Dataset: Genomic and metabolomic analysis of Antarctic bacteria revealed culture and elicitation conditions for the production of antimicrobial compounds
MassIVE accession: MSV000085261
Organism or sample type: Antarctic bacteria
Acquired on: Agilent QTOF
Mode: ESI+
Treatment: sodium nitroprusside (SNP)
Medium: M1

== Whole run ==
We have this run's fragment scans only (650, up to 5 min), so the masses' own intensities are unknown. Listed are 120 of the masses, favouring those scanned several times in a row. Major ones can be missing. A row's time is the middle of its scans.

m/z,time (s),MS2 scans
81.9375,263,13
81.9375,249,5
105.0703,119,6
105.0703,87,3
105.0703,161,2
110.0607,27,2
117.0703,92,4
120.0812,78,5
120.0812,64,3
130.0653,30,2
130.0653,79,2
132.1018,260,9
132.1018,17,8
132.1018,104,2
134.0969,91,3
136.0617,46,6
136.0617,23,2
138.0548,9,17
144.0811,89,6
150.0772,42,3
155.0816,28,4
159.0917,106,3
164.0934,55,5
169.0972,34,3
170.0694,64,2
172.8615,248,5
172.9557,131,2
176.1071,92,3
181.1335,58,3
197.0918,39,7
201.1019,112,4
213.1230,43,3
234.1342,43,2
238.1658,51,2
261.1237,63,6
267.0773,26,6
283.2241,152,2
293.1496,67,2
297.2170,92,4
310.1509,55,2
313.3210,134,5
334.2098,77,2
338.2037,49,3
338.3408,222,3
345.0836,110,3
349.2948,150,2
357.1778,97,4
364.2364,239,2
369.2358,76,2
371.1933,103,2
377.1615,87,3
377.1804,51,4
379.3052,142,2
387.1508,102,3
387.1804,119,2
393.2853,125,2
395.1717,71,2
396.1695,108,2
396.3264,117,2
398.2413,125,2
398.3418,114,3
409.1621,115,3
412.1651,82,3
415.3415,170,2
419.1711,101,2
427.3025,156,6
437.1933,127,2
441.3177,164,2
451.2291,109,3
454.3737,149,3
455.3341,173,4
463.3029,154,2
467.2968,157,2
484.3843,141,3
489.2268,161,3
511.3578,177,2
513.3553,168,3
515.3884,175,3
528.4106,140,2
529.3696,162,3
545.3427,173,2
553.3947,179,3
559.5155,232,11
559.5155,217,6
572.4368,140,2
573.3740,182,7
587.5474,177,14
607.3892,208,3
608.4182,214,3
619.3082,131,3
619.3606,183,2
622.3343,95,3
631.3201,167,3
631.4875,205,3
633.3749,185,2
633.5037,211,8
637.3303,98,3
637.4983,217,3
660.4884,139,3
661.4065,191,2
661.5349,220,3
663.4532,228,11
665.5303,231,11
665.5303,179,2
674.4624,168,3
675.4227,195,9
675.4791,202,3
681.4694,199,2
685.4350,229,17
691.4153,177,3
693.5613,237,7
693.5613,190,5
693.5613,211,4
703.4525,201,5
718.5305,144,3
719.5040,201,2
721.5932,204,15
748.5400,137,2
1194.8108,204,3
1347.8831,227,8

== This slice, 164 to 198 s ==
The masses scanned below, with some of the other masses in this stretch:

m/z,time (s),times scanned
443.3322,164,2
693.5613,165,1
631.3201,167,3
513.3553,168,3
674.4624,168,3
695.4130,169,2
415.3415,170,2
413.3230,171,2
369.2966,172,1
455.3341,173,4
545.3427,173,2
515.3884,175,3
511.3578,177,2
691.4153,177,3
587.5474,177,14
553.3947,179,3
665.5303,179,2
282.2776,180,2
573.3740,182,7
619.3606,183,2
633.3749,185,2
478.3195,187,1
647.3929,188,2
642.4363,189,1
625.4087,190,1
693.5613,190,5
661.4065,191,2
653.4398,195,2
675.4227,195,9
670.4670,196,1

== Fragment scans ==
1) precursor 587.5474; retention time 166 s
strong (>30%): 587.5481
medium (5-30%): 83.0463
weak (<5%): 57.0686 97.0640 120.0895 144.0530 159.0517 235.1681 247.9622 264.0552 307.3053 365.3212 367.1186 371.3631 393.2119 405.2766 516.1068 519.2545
Composition C36H72N2NaO2+; not identified further. This ion alone may not settle the call.

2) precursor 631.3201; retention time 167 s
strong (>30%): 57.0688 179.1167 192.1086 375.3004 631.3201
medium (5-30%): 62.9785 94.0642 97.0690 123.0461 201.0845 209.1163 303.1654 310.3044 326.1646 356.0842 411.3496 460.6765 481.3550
Low-mass fragments fit 57.0688 C4H9+. No confident formula. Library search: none.

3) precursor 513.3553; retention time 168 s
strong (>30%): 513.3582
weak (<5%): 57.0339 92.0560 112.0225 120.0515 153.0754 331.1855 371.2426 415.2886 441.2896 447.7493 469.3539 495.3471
Precursor loses H2O to 495.3471. Low-mass fragments fit 57.0339 C3H5O+. No confident formula. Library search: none.

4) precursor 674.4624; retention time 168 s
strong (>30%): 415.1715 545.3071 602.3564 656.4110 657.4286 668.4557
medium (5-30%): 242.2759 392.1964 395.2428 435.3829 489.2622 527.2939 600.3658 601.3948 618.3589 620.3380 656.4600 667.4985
Composition C39H64NO8+; not identified further. This scan alone may not settle the call.

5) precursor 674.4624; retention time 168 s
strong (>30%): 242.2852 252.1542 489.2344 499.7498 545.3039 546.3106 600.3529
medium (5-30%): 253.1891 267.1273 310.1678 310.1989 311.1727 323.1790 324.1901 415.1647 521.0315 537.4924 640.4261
Composition C39H64NO8+; not identified further. This scan alone may not settle the call. Estimated probability 0.92.
Annotated peaks:
  545.3039 = C31H45O8+
  323.1790 = C25H23+
  310.1989 = C17H28NO4+
  242.2852 = C16H36N+

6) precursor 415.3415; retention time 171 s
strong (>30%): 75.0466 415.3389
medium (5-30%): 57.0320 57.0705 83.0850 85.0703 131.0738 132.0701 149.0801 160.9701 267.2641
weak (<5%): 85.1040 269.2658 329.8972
Composition C24H47O5+; not identified further. This scan alone may not settle the call.

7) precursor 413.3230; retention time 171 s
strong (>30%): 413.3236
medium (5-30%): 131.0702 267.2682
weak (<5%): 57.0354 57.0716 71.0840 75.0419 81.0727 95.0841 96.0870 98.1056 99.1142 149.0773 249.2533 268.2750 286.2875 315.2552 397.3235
Composition C24H45O5+; not identified further. This scan alone may not settle the call. Estimated probability 0.95.
Annotated peaks:
  413.3236 = precursor
  267.2682 = C18H35O+
  131.0702 = C6H11O3+
  95.0841 = C7H11+
  71.0840 = C5H11+

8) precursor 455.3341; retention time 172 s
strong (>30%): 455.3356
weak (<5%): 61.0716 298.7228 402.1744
Ion formula probably C24H48NaO6+. This scan alone may not settle the call.

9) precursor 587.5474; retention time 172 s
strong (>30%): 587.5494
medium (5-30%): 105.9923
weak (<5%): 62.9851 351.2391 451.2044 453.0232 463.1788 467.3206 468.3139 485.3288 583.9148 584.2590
Composition C36H72N2NaO2+; not identified further. This ion alone may not settle the call.

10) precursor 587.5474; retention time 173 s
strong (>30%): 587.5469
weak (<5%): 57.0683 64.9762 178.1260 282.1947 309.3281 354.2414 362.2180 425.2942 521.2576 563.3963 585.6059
Composition C36H72N2NaO2+; not identified further. This ion alone may not settle the call.

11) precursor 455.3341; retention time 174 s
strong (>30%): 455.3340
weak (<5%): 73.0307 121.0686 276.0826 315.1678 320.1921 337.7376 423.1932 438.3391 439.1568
Ion formula probably C24H48NaO6+. This scan alone may not settle the call.

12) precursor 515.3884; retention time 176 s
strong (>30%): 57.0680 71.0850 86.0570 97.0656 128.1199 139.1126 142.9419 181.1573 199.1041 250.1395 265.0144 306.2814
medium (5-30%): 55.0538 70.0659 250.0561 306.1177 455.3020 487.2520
Low-mass fragments fit 139.1126 C9H15O+, 71.0850 C5H11+, 70.0659 C4H8N+, 55.0538 C4H7+. Possible markers: 70.0659 (proline immonium). No confident formula. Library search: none.

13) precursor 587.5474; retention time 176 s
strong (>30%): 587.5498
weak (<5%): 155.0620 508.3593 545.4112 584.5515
Ion formula probably C36H72N2NaO2+. This ion alone may not settle the call.

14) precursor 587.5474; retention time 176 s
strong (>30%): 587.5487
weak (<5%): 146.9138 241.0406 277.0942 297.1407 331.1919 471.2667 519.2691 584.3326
Ion formula probably C36H72N2NaO2+. This ion alone may not settle the call.

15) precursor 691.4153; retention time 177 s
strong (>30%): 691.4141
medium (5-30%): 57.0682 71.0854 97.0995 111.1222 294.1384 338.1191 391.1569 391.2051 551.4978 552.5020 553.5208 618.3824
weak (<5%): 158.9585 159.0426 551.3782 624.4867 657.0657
Low-mass fragments fit 97.0995 C7H13+, 71.0854 C5H11+, 57.0682 C4H9+. No confident formula. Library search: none.

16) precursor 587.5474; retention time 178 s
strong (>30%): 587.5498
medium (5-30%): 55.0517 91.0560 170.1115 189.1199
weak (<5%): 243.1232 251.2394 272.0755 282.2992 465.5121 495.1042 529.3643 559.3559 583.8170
Ion formula probably C36H72N2NaO2+. This ion alone may not settle the call.

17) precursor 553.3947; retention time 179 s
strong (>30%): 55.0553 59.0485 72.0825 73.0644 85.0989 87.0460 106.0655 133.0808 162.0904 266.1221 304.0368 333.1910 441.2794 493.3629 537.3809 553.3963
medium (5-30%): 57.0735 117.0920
Low-mass fragments fit 117.0920 C6H13O2+, 106.0655 C7H8N+, 59.0485 C3H7O+, 55.0553 C4H7+. No confident formula. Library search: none.

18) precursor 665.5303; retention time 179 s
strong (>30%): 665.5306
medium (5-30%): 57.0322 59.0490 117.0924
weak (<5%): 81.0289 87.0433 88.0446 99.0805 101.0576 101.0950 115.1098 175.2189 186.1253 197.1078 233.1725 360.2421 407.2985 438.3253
Low-mass fragments fit 87.0433 C4H7O2+, 59.0490 C3H7O+, 57.0322 C3H5O+. No confident formula. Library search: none.

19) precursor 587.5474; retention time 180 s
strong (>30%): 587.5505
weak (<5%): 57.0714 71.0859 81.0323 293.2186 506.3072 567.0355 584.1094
Ion formula probably C36H72N2NaO2+. This ion alone may not settle the call.

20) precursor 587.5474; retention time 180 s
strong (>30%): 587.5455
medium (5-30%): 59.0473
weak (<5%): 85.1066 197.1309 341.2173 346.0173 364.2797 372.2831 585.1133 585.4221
Ion formula probably C36H72N2NaO2+. This ion alone may not settle the call.

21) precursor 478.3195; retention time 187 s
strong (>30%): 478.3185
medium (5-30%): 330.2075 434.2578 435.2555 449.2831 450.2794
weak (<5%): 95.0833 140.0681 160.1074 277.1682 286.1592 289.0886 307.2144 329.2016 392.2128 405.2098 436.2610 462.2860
Ion C33H40N3+, likely [M+H]+ of C33H39N3; structure open. Estimated probability 0.75.
Annotated peaks:
  478.3185 = precursor
  462.2860 = C32H36N3+ (loss of CH4)
  434.2578 = C30H32N3+ (loss of C3H8)
  392.2128 = C27H26N3+ (loss of C6H14)
  329.2016 = C23H25N2+
  307.2144 = C21H27N2+
  286.1592 = C21H20N+
  277.1682 = C19H21N2+
Possible structures (probability):
  CCN=C1C=CC(=C(c2ccc(N(CC)CC)cc2)c2ccc(N(CC)CC)cc2)c2ccccc21 as [M+H]+ 0.38
  cascade blue, CCNc1cc(C(=C2C=CC(=[N+](CC)CC)C=C2)c2ccc(N(CC)CC)cc2)cc2ccccc12 as [M]+ 0.22
  none of these 0.40

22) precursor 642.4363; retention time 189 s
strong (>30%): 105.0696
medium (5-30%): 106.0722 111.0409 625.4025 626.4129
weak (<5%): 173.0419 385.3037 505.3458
Ion formula probably C38H60NO7+. Estimated probability 0.63.
Annotated peaks:
  625.4025 = C38H57O7+ (loss of NH3)
  105.0696 = C8H9+
Possible structures for C38H56O7 [M+NH4]+ (probability):
  CCCCCCCCCCCCCCCC(=O)OCC(O)C1OC(c2ccc(C)cc2)OC2COC(c3ccc(C)cc3)OC21 (in silico) 0.16
  none of these 0.84

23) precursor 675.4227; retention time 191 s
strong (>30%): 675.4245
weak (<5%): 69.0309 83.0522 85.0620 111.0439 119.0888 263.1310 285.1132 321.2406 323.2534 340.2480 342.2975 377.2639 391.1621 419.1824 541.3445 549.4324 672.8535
Ion C40H60NaO7+, likely [M+Na]+ of C40H60O7; structure open. This scan alone may not settle the call. Estimated probability 0.71.
Annotated peaks:
  675.4245 = precursor
  549.4324 = C37H57O3+
  419.1824 = C24H28NaO5+
  323.2534 = C18H36NaO3+
  285.1132 = C17H17O4+
  111.0439 = C6H7O2+
  69.0309 = C2H6NaO+

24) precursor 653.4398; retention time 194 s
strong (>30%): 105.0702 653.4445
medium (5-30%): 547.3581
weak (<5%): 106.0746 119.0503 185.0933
Elutes with scan 23, and the two masses fit one molecule, C40H60O7, as [M+Na]+ there and [M+H]+ here. So this ion is probably C40H61O7+.
Annotated peaks:
  653.4445 = precursor
  547.3581 = C32H51O7+
  105.0702 = C8H9+

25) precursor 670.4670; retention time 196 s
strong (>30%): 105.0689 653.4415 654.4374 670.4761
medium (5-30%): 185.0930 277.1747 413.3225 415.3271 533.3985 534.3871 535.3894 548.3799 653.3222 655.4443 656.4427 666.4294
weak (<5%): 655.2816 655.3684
Appears at about the same time as scan 23, and together they fit one molecule, C40H60O7, as [M+Na]+ there and [M+NH4]+ here. That would make the ion C40H64NO7+.
Annotated peaks:
  654.4374 = C39H60NO7+ (loss of CH4)
  653.4415 = C40H61O7+ (loss of NH3)
  535.3894 = C39H51O+
  534.3871 = C35H52NO3+
  533.3985 = C36H53O3+
  413.3225 = C24H45O5+
  105.0689 = C8H9+

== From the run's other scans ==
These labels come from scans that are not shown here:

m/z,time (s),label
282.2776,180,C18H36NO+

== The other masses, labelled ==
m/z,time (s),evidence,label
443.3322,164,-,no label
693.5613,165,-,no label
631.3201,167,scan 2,no label
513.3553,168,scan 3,no label
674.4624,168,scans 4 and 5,probably C39H64NO8+
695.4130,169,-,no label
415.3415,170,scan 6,probably C24H47O5+
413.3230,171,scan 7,probably C24H45O5+
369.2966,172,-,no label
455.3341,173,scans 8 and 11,tentatively C24H48NaO6+
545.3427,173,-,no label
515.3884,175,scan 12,no label
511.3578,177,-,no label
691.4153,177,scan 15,no label
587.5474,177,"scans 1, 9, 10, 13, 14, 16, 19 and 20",probably C36H72N2NaO2+
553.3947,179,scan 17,no label
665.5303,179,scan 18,no label
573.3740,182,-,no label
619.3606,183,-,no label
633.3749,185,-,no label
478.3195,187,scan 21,probably C33H39N3 [M+H]+
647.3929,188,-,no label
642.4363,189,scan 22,tentatively C38H60NO7+
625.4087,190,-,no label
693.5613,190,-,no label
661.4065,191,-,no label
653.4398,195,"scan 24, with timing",probably [M+H]+ of the molecule that gives 675.4227 (C40H60O7)
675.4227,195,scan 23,probably C40H60O7 [M+Na]+
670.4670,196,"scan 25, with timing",probably [M+NH4]+ of the molecule that gives 675.4227 (C40H60O7)

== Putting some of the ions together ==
- At 195 s, 3 masses probably come from one molecule, C40H60O7: 675.4227 [M+Na]+, 653.4398 [M+H]+ and 670.4670 [M+NH4]+.